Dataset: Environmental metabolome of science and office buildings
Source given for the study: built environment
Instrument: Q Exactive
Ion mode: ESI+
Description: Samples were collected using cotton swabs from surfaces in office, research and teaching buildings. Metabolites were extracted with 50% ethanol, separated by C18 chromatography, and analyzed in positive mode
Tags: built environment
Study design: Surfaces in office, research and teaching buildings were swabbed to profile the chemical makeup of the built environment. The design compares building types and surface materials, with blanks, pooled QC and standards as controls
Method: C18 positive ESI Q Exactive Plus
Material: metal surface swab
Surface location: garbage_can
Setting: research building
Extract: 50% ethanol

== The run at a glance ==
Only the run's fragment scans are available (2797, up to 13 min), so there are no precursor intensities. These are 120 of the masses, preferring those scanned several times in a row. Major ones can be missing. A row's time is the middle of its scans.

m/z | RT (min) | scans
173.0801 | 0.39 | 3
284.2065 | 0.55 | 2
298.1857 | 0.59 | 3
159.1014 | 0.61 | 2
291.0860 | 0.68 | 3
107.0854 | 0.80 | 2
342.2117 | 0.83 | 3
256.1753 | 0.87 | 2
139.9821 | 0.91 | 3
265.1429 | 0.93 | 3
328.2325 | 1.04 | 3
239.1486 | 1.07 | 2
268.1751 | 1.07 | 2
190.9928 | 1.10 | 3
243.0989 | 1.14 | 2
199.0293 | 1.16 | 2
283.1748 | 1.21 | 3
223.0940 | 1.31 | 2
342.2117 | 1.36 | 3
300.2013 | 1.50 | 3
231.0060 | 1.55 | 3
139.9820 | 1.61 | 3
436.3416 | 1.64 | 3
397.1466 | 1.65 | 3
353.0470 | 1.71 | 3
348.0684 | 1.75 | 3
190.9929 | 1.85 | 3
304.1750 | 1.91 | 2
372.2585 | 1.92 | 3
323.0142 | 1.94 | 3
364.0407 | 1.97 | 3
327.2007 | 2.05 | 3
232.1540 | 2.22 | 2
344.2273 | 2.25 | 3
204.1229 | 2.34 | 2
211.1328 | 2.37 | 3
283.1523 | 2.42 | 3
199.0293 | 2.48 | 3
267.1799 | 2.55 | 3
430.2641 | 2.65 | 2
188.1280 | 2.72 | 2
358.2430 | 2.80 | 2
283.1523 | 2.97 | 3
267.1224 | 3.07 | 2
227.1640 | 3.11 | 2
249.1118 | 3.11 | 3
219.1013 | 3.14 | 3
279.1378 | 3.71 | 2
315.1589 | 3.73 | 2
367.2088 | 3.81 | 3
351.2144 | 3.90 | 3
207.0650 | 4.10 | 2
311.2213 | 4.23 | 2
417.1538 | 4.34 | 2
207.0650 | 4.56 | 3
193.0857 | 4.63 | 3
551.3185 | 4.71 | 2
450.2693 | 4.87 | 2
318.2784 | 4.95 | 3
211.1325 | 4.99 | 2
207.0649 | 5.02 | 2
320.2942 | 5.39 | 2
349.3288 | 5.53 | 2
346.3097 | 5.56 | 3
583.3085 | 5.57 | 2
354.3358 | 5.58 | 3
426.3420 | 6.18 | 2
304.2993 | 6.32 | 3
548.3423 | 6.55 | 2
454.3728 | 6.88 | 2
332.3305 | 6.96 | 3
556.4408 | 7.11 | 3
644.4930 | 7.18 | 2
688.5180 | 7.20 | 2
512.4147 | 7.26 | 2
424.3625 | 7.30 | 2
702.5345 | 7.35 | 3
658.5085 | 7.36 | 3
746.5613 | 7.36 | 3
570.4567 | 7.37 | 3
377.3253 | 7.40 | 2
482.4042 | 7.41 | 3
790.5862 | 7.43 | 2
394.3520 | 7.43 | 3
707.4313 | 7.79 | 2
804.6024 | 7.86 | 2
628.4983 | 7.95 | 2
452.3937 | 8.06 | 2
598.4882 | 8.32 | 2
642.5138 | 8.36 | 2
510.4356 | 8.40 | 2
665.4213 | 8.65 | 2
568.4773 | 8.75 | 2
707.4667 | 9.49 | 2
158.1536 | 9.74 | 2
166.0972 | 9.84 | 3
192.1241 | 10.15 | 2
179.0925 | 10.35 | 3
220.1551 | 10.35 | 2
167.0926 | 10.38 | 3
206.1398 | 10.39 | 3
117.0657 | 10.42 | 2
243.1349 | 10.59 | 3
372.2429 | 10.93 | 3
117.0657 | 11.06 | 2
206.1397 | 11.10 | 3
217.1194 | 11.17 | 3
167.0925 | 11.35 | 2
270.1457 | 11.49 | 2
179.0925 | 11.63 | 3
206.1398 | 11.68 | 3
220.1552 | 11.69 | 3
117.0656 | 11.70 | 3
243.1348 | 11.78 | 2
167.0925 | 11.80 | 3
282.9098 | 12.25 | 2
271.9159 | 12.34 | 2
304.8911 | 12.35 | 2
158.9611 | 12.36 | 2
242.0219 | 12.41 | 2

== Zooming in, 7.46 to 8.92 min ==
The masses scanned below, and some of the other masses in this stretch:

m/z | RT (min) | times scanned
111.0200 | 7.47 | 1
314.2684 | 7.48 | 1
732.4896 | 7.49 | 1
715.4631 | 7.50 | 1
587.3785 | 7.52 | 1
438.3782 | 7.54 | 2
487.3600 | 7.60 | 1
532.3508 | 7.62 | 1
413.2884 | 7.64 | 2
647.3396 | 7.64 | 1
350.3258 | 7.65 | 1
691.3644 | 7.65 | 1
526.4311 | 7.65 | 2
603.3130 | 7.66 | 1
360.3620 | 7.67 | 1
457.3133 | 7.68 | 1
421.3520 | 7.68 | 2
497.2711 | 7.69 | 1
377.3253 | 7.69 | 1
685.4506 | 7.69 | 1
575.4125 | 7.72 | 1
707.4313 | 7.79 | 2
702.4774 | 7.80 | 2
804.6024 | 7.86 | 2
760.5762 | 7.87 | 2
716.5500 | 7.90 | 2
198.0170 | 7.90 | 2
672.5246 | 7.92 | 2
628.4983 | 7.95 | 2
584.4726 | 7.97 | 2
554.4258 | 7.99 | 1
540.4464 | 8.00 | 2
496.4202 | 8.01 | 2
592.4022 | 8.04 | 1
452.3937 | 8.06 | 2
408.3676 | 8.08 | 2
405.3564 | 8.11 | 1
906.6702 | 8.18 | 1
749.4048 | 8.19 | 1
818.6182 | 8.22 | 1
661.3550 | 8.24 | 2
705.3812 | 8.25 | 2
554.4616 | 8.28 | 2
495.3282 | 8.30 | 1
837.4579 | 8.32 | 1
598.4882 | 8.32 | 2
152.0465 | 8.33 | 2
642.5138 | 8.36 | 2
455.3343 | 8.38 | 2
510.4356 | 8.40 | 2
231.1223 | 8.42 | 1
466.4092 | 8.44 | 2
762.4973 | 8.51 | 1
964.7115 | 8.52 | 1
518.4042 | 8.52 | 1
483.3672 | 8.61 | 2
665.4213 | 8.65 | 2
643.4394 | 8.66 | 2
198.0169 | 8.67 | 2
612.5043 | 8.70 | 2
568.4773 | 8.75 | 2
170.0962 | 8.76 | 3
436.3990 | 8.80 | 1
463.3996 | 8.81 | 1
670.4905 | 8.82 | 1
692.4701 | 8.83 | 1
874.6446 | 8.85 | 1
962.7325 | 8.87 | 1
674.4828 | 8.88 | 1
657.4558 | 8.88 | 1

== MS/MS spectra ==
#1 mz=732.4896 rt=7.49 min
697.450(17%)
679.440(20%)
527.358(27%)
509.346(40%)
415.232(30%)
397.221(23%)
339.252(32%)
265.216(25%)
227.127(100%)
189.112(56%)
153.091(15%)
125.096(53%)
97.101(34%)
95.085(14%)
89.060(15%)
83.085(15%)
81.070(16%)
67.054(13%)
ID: Fragments with one fitting formula: 125.096 C8H13O+, 97.101 C7H13+, 95.085 C7H11+, 89.060 C4H9O2+, 83.085 C6H11+, 81.070 C6H9+, 67.054 C5H7+. Tentative formulas, best first: C38H70NO12+, score 0.28. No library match.

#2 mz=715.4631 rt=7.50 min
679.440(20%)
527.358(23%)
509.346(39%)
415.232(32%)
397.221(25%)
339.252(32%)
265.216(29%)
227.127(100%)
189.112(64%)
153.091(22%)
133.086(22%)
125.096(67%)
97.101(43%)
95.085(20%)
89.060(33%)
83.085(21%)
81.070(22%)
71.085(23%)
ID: Tentative formulas, best first: C38H67O12+, score 0.62; C39H63N4O8+, score 0.17. Top candidate: [M+H]+ of C38H66O12. Assuming C38H67O12+: assigned ions: 679.440 C38H63O10+, 527.358 C29H51O8+, 509.346 C29H49O7+, 415.232 C21H35O8+, 397.221 C21H33O7+, 339.252 C20H35O4+, 265.216 C17H29O2+, 227.127 C12H19O4+, 189.112 C9H17O4+, 153.091 C9H13O2+, 133.086 C6H13O3+, 125.096 C8H13O+, 97.101 C7H13+, 95.085 C7H11+, 89.060 C4H9O2+, 83.085 C6H11+, 81.070 C6H9+, 71.085 C5H11+. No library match.

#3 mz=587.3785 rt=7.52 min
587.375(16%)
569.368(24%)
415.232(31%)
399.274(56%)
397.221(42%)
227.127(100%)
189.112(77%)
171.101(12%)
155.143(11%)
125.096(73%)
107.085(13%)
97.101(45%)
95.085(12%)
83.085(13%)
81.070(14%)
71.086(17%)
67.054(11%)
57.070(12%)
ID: Composition C31H55O10+; not identified further. This ion alone may not settle the call.
Peak formulas, by exact mass: 587.375: C31H55O10+ (precursor); 569.368: C31H53O9+ (H2O lost); 415.232: C21H35O8+; 399.274: C22H39O6+; 397.221: C21H33O7+; 227.127: C12H19O4+; 189.112: C9H17O4+; 171.101: C9H15O3+; 155.143: C10H19O+; 125.096: C8H13O+; 107.085: C8H11+; 97.101: C7H13+; 95.085: C7H11+; 83.085: C6H11+; 81.070: C6H9+; 71.086: C5H11+; 67.054: C5H7+; 57.070: C4H9+

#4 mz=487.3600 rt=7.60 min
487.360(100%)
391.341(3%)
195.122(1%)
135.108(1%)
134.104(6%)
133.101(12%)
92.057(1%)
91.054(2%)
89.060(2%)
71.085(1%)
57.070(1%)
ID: C25H52NaO7+; most likely C25H52O7 as [M+Na]+. No structure assigned. Likely class: Organooxygen compounds. This ion alone may not settle the call.
Peak formulas, by exact mass: 487.360: C25H52NaO7+ (precursor); 391.341: C22H47O5+ (C3H5NaO2 lost); 195.122: C8H19O5+; 133.101: C10H13+; 91.054: C7H7+; 71.085: C5H11+; 57.070: C4H9+

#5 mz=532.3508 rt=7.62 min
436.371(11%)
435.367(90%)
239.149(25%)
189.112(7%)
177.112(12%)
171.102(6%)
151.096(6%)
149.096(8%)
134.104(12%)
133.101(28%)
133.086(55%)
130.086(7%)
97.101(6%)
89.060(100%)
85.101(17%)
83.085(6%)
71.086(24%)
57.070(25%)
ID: Tentatively CCCCCCCCCCCCCCOCCOCCOCCOCCOCCOS(=O)(=O)O or a related isomer (C24H50O9S, [M+NH4]+). Likely class: Organic sulfuric acids and derivatives.
Peak formulas, by exact mass: 435.367: C24H51O6+ (H3NO3S lost); 239.149: C10H23O6+; 189.112: C9H17O4+; 177.112: C8H17O4+; 171.102: C9H15O3+; 151.096: C6H15O4+; 149.096: C10H13O+; 133.101: C10H13+; 133.086: C6H13O3+; 97.101: C7H13+; 89.060: C4H9O2+; 85.101: C6H13+; 83.085: C6H11+; 71.086: C5H11+; 57.070: C4H9+

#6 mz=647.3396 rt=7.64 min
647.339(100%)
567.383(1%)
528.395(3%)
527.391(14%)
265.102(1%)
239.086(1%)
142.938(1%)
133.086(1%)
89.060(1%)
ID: Fragments with one fitting formula: 133.086 C6H13O3+, 89.060 C4H9O2+. No formula scored well. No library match.

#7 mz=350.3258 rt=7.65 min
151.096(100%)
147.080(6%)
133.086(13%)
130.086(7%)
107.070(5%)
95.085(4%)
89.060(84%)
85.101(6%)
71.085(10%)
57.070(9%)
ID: Tentatively 2-[2-(2-tridecoxyethoxy)ethoxy]ethanol, CCCCCCCCCCCCCOCCOCCOCCO or a related isomer (C19H40O4, [M+NH4]+). Likely class: Organooxygen compounds.
Peak formulas, by exact mass: 151.096: C6H15O4+; 107.070: C4H11O3+; 95.085: C7H11+; 85.101: C6H13+; 71.085: C5H11+; 57.070: C4H9+

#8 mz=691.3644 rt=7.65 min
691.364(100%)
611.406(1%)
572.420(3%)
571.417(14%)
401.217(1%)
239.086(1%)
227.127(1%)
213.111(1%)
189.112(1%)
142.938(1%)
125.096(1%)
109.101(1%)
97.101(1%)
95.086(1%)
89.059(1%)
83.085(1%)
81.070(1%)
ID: Fragments with one fitting formula: 125.096 C8H13O+, 97.101 C7H13+, 89.059 C4H9O2+, 83.085 C6H11+. No formula scored well. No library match.

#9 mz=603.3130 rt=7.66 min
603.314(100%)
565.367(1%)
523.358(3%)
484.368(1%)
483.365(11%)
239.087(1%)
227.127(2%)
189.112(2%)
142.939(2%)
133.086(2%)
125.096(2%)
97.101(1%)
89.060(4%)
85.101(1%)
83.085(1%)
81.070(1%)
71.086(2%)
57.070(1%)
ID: Fragments with one fitting formula: 133.086 C6H13O3+, 125.096 C8H13O+, 97.101 C7H13+, 89.060 C4H9O2+, 85.101 C6H13+, 83.085 C6H11+, 81.070 C6H9+, 71.086 C5H11+, 57.070 C4H9+. No formula scored well. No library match.

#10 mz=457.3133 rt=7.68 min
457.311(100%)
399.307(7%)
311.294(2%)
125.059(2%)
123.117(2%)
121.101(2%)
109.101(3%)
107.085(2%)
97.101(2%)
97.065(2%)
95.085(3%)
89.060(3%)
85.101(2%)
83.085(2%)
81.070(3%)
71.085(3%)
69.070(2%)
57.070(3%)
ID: C23H46NaO7+; most likely C23H46O7 as [M+Na]+. No structure assigned. This ion alone may not settle the call.
Peak formulas, by exact mass: 457.311: C23H46NaO7+ (precursor); 399.307: C21H44NaO5+ (C2H2O2 lost); 311.294: C20H39O2+; 125.059: C7H9O2+; 123.117: C9H15+; 121.101: C9H13+; 109.101: C8H13+; 107.085: C8H11+; 97.101: C7H13+; 97.065: C6H9O+; 95.085: C7H11+; 89.060: C4H9O2+; 85.101: C6H13+; 83.085: C6H11+; 81.070: C6H9+; 71.085: C5H11+; 69.070: C5H9+; 57.070: C4H9+

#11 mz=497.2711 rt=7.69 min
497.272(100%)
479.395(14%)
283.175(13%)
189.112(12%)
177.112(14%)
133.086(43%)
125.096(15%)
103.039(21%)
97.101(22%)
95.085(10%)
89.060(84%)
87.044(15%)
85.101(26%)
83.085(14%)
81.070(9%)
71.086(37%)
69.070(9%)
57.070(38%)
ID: C24H42NaO9+; most likely C24H42O9 as [M+Na]+. No structure assigned. This scan alone may not settle the call.
Peak formulas, by exact mass: 497.272: C24H42NaO9+ (precursor); 283.175: C12H27O7+; 189.112: C9H17O4+; 177.112: C8H17O4+; 133.086: C6H13O3+; 125.096: C8H13O+; 103.039: C4H7O3+; 97.101: C7H13+; 95.085: C7H11+; 89.060: C4H9O2+; 87.044: C4H7O2+; 85.101: C6H13+; 83.085: C6H11+; 81.070: C6H9+; 71.086: C5H11+; 69.070: C5H9+; 57.070: C4H9+

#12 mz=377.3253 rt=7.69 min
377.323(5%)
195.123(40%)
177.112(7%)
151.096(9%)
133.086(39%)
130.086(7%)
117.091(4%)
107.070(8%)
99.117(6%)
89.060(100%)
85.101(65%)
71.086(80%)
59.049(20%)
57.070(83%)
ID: Tentatively 2-[2-[2-(2-tridecoxyethoxy)ethoxy]ethoxy]ethanol, CCCCCCCCCCCCCOCCOCCOCCOCCO or a related isomer (C21H44O5, [M+H]+). Likely class: Organooxygen compounds.
Peak formulas, by exact mass: 377.323: C21H45O5+ (precursor); 195.123: C8H19O5+; 151.096: C6H15O4+; 117.091: C6H13O2+; 107.070: C4H11O3+; 99.117: C7H15+; 85.101: C6H13+; 71.086: C5H11+; 59.049: C3H7O+; 57.070: C4H9+
Chance of each structure for C21H44O5 [M+H]+: 2-[2-[2-(2-tridecoxyethoxy)ethoxy]ethoxy]ethanol, CCCCCCCCCCCCCOCCOCCOCCOCCO, p=0.35; something else, p=0.65

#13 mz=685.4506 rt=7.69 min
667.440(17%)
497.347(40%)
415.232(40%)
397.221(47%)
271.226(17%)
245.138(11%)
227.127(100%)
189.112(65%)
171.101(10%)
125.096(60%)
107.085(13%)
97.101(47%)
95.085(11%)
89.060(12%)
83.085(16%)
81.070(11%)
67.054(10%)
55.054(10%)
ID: Composition C37H65O11+; not identified further. This ion alone may not settle the call.
Peak formulas, by exact mass: 667.440: C37H63O10+ (H2O lost); 497.347: C28H49O7+; 415.232: C21H35O8+; 397.221: C21H33O7+; 271.226: C16H31O3+; 245.138: C12H21O5+; 227.127: C12H19O4+; 189.112: C9H17O4+; 171.101: C9H15O3+; 125.096: C8H13O+; 107.085: C8H11+; 97.101: C7H13+; 95.085: C7H11+; 83.085: C6H11+; 81.070: C6H9+; 67.054: C5H7+; 55.054: C4H7+

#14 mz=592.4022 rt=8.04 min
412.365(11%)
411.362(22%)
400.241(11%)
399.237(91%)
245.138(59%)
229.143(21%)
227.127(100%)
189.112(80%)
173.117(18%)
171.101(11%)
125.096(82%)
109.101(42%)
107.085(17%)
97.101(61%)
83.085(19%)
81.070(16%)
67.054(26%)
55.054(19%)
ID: C30H58NO10+; most likely C30H54O10 as [M+NH4]+. No structure assigned.
Peak formulas, by exact mass: 411.362: C29H47O+; 245.138: C12H21O5+; 229.143: C12H21O4+; 227.127: C12H19O4+; 189.112: C9H17O4+; 173.117: C9H17O3+; 171.101: C9H15O3+; 125.096: C8H13O+; 109.101: C8H13+; 107.085: C8H11+; 97.101: C7H13+; 83.085: C6H11+; 81.070: C6H9+; 67.054: C5H7+; 55.054: C4H7+

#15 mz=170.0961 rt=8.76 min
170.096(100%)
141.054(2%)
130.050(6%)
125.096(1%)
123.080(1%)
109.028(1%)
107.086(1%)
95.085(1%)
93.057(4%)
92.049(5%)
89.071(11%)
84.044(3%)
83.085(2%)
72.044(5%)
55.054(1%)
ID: Composition C12H12N+; not identified further.

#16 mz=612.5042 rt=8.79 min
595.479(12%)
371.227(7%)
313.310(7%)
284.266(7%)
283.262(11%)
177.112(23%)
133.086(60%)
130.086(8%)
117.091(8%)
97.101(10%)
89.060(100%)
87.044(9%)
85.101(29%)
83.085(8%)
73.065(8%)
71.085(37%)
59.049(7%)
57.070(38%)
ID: Tentatively CCCCCCCCCCCCOCCOCCOCCOCCOCCOCCOCCOCCOCCCC or a related isomer (C32H66O9, [M+NH4]+). Likely class: Organooxygen compounds.
Peak formulas, by exact mass: 595.479: C32H67O9+ (NH3 lost); 371.227: C16H35O9+; 313.310: C20H41O2+; 283.262: C18H35O2+; 117.091: C6H13O2+; 97.101: C7H13+; 87.044: C4H7O2+; 85.101: C6H13+; 83.085: C6H11+; 73.065: C4H9O+; 71.085: C5H11+; 59.049: C3H7O+; 57.070: C4H9+

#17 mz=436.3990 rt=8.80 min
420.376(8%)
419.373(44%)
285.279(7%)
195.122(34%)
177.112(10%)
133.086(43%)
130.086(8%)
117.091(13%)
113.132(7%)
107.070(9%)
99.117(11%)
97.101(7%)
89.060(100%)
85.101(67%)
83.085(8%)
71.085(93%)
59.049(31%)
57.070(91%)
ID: Tentatively CCCCCCCCCCCCOCC(C)OCC(C)OCC(C)OCC(C)O or a related isomer (C24H50O5, [M+NH4]+). Likely class: Organooxygen compounds.
Peak formulas, by exact mass: 419.373: C24H51O5+ (NH3 lost); 195.122: C8H19O5+; 117.091: C6H13O2+; 113.132: C8H17+; 107.070: C4H11O3+; 99.117: C7H15+; 97.101: C7H13+; 85.101: C6H13+; 83.085: C6H11+; 71.085: C5H11+; 59.049: C3H7O+; 57.070: C4H9+

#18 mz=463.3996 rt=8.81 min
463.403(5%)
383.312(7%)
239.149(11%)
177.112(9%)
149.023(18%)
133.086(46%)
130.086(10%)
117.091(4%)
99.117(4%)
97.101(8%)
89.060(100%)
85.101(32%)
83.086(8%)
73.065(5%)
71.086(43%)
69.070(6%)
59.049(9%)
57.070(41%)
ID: Tentatively 2-[2-[2-[2-(2-hexadecoxyethoxy)ethoxy]ethoxy]ethoxy]ethanol, CCCCCCCCCCCCCCCCOCCOCCOCCOCCOCCO or a related isomer (C26H54O6, [M+H]+). Likely class: Organooxygen compounds.
Peak formulas, by exact mass: 463.403: C26H55O6+ (precursor); 239.149: C10H23O6+; 117.091: C6H13O2+; 99.117: C7H15+; 97.101: C7H13+; 85.101: C6H13+; 83.086: C6H11+; 73.065: C4H9O+; 71.086: C5H11+; 69.070: C5H9+; 59.049: C3H7O+; 57.070: C4H9+
Chance of each structure for C26H54O6 [M+H]+: 2-[2-[2-[2-(2-hexadecoxyethoxy)ethoxy]ethoxy]ethoxy]ethanol, CCCCCCCCCCCCCCCCOCCOCCOCCOCCOCCO, p=0.38; something else, p=0.62

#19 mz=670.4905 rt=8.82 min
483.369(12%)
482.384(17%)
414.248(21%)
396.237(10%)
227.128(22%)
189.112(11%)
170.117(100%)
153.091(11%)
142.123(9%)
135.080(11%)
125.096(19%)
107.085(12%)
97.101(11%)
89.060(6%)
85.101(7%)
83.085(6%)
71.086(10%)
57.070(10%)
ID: C37H68NO9+; most likely C37H67NO9 as [M+H]+. No structure assigned. Likely class: Glycerolipids.
Peak formulas, by exact mass: 482.384: C28H52NO5+; 414.248: C21H36NO7+; 396.237: C21H34NO6+; 227.128: C12H19O4+; 189.112: C9H17O4+; 170.117: C9H16NO2+; 153.091: C9H13O2+; 142.123: C8H16NO+; 135.080: C9H11O+; 125.096: C8H13O+; 107.085: C8H11+; 97.101: C7H13+; 85.101: C6H13+; 83.085: C6H11+; 71.086: C5H11+; 57.070: C4H9+

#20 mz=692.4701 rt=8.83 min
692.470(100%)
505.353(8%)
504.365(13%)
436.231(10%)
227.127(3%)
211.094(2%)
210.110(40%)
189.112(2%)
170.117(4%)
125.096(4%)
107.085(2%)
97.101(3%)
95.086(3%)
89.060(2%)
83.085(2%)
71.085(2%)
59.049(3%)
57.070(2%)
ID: Comes out with scan 19, and the two masses fit one molecule, C37H67NO9, as [M+H]+ there and [M+Na]+ here. The ion is then C37H67NNaO9+.
Peak formulas, by exact mass: 692.470: C37H67NNaO9+ (precursor); 505.353: C30H49O6+; 504.365: C28H51NNaO5+; 436.231: C21H35NNaO7+; 227.127: C12H19O4+; 211.094: C9H16NaO4+; 210.110: C9H17NNaO3+; 189.112: C9H17O4+; 170.117: C9H16NO2+; 125.096: C8H13O+; 107.085: C8H11+; 97.101: C7H13+; 95.086: C7H11+; 83.085: C6H11+; 71.085: C5H11+; 59.049: C3H7O+; 57.070: C4H9+
Chance of each structure for C37H67NO9 [M+Na]+: CCCCCCCCCCCCCCCC(=O)OCC(COC(=O)CCCCCCCC(N)=O)OC(=O)CCCCCCCC(=O)O (in silico), p=0.13; something else, p=0.87

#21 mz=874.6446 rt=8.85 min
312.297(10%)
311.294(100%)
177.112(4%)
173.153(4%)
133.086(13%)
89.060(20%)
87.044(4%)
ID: C44H92NO15+; most likely C44H88O15 as [M+NH4]+. No structure assigned.
Peak formulas, by exact mass: 311.294: C20H39O2+; 177.112: C8H17O4+; 173.153: C10H21O2+; 133.086: C6H13O3+; 89.060: C4H9O2+; 87.044: C4H7O2+
Chance of each structure for C44H88O15 [M+NH4]+: CCCCCCCCCCCCCCCCCC(=O)OCCOCCOCCOCCOCCOCCOCCOCCOCCOCCOCCOCCOCCO (in silico), p=0.22; something else, p=0.78

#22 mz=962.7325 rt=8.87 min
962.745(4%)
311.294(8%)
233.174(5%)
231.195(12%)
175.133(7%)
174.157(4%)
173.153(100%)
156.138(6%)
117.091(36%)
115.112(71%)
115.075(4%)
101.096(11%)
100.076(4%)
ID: Best ion formula, uncertain: C49H104NO16+.
Peak formulas, by exact mass: 311.294: C20H39O2+; 233.174: C12H25O4+; 231.195: C13H27O3+; 175.133: C9H19O3+; 173.153: C10H21O2+; 156.138: C9H18NO+; 117.091: C6H13O2+; 115.112: C7H15O+; 115.075: C6H11O2+; 101.096: C6H13O+
Chance of each structure for C49H100O16 [M+NH4]+: CCCCOCC(C)OCC(C)OCC(C)OCC(C)OCC(C)OCC(C)OCC(C)OCC(C)OCC(C)OCC(C)OCC(C)OCC(C)OCC(C)OCC(C)OCC(C)O (in silico), p=0.13; something else, p=0.87

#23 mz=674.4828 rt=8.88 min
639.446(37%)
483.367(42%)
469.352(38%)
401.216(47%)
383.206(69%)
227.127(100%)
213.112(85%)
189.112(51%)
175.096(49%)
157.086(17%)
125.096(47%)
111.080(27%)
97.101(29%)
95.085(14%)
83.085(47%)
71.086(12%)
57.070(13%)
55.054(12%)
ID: Best ion formula, uncertain: C36H68NO10+.
Peak formulas, by exact mass: 639.446: C36H63O9+ (H2O + NH3 lost); 483.367: C28H51O6+; 469.352: C27H49O6+; 401.216: C20H33O8+; 227.127: C12H19O4+; 213.112: C11H17O4+; 189.112: C9H17O4+; 175.096: C8H15O4+; 157.086: C8H13O3+; 125.096: C8H13O+; 111.080: C7H11O+; 97.101: C7H13+; 95.085: C7H11+; 83.085: C6H11+; 71.086: C5H11+; 57.070: C4H9+; 55.054: C4H7+

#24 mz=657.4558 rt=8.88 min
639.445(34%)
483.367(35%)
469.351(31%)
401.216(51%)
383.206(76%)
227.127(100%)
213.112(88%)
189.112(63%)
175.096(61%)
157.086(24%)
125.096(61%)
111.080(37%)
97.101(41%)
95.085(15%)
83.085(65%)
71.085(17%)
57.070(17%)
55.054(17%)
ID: Best ion formula, uncertain: C36H65O10+.
Peak formulas, by exact mass: 639.445: C36H63O9+ (H2O lost); 483.367: C28H51O6+; 469.351: C27H49O6+; 401.216: C20H33O8+; 383.206: C20H31O7+; 227.127: C12H19O4+; 213.112: C11H17O4+; 189.112: C9H17O4+; 175.096: C8H15O4+; 157.086: C8H13O3+; 125.096: C8H13O+; 111.080: C7H11O+; 97.101: C7H13+; 95.085: C7H11+; 83.085: C6H11+; 71.085: C5H11+; 57.070: C4H9+; 55.054: C4H7+

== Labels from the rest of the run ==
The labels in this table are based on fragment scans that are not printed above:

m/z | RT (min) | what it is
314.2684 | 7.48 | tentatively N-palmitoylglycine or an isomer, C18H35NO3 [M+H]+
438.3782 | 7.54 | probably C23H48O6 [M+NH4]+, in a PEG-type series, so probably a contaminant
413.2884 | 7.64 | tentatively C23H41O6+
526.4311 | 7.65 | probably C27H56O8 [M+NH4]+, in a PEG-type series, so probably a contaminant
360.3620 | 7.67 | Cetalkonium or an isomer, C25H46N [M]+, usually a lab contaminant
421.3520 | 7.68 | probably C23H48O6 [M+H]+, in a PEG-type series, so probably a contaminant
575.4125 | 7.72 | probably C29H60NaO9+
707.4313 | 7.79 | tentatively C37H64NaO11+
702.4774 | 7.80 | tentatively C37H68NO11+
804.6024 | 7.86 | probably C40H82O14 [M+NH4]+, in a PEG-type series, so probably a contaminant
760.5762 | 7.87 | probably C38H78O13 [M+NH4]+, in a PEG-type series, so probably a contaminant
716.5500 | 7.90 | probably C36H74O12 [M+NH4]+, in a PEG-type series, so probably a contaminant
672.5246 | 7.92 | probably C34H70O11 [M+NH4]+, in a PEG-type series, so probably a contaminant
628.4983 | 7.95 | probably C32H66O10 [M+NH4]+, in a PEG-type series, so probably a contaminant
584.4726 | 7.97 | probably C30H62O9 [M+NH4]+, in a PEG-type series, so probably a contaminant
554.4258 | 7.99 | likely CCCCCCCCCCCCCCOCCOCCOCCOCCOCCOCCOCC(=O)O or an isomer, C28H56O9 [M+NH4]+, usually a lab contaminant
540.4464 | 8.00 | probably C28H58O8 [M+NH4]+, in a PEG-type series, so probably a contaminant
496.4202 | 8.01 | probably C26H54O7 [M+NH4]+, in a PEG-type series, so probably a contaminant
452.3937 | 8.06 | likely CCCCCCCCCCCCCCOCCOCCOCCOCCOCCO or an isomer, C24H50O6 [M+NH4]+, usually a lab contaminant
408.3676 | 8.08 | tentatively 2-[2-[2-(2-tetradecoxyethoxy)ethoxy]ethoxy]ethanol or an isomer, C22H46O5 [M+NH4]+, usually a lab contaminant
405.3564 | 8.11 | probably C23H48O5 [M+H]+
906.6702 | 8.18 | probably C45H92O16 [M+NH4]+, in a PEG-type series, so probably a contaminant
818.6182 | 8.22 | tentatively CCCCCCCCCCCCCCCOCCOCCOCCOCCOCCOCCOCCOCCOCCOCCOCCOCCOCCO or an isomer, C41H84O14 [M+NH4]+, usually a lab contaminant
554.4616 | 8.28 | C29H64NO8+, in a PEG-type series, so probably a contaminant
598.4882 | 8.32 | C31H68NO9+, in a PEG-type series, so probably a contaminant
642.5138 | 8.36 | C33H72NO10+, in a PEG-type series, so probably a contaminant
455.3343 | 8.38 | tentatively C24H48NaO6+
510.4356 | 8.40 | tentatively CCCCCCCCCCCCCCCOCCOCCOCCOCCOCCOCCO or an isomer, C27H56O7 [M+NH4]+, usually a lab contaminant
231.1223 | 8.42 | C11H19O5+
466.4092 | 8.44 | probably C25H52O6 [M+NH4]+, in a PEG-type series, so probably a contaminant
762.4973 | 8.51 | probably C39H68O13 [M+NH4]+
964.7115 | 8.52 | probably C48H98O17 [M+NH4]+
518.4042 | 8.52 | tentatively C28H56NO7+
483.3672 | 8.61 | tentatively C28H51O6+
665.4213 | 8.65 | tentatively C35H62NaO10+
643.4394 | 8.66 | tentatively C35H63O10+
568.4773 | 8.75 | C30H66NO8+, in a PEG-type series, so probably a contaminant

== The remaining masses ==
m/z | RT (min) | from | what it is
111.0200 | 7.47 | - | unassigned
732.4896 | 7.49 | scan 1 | unassigned
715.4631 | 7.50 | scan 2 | unassigned
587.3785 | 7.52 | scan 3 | probably C31H55O10+
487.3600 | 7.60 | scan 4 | probably C25H52O7 [M+Na]+
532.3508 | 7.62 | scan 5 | tentatively CCCCCCCCCCCCCCOCCOCCOCCOCCOCCOS(=O)(=O)O or an isomer, C24H50O9S [M+NH4]+, usually a lab contaminant
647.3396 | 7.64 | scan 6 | unassigned
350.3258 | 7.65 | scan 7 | tentatively 2-[2-(2-tridecoxyethoxy)ethoxy]ethanol or an isomer, C19H40O4 [M+NH4]+, usually a lab contaminant
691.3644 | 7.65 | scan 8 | unassigned
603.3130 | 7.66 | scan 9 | unassigned
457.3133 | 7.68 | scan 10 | probably C23H46O7 [M+Na]+
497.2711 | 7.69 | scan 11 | probably C24H42O9 [M+Na]+
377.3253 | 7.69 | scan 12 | tentatively 2-[2-[2-(2-tridecoxyethoxy)ethoxy]ethoxy]ethanol or an isomer, C21H44O5 [M+H]+, usually a lab contaminant
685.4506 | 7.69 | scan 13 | probably C37H65O11+
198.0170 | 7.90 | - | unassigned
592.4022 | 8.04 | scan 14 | probably C30H54O10 [M+NH4]+
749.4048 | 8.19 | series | likely an ethoxylated polymer, one of a series 44.026 Da apart in neutral mass
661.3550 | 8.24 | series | likely an ethoxylated polymer, one of a series 44.026 Da apart in neutral mass
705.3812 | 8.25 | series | likely an ethoxylated polymer, one of a series 44.026 Da apart in neutral mass
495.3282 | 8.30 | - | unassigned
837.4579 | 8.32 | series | likely an ethoxylated polymer, one of a series 44.026 Da apart in neutral mass
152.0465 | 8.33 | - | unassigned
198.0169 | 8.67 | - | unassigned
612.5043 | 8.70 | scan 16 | tentatively CCCCCCCCCCCCOCCOCCOCCOCCOCCOCCOCCOCCOCCCC or an isomer, C32H66O9 [M+NH4]+, usually a lab contaminant
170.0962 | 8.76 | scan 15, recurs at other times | probably C12H12N+ (perhaps background, or a peak's tail)
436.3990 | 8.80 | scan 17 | tentatively CCCCCCCCCCCCOCC(C)OCC(C)OCC(C)OCC(C)O or an isomer, C24H50O5 [M+NH4]+, usually a lab contaminant
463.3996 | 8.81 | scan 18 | tentatively 2-[2-[2-[2-(2-hexadecoxyethoxy)ethoxy]ethoxy]ethoxy]ethanol or an isomer, C26H54O6 [M+H]+, usually a lab contaminant
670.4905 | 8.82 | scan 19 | probably C37H67NO9 [M+H]+
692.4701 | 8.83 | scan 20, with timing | probably [M+Na]+ of the molecule that gives 670.4905 (C37H67NO9)
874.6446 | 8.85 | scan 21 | probably C44H88O15 [M+NH4]+
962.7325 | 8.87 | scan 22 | tentatively C49H104NO16+
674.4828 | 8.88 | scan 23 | tentatively C36H68NO10+
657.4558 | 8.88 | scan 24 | tentatively C36H65O10+

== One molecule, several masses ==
- At 8.82 min, 2 masses probably come from one molecule, C37H67NO9: 670.4905 [M+H]+ and 692.4701 [M+Na]+.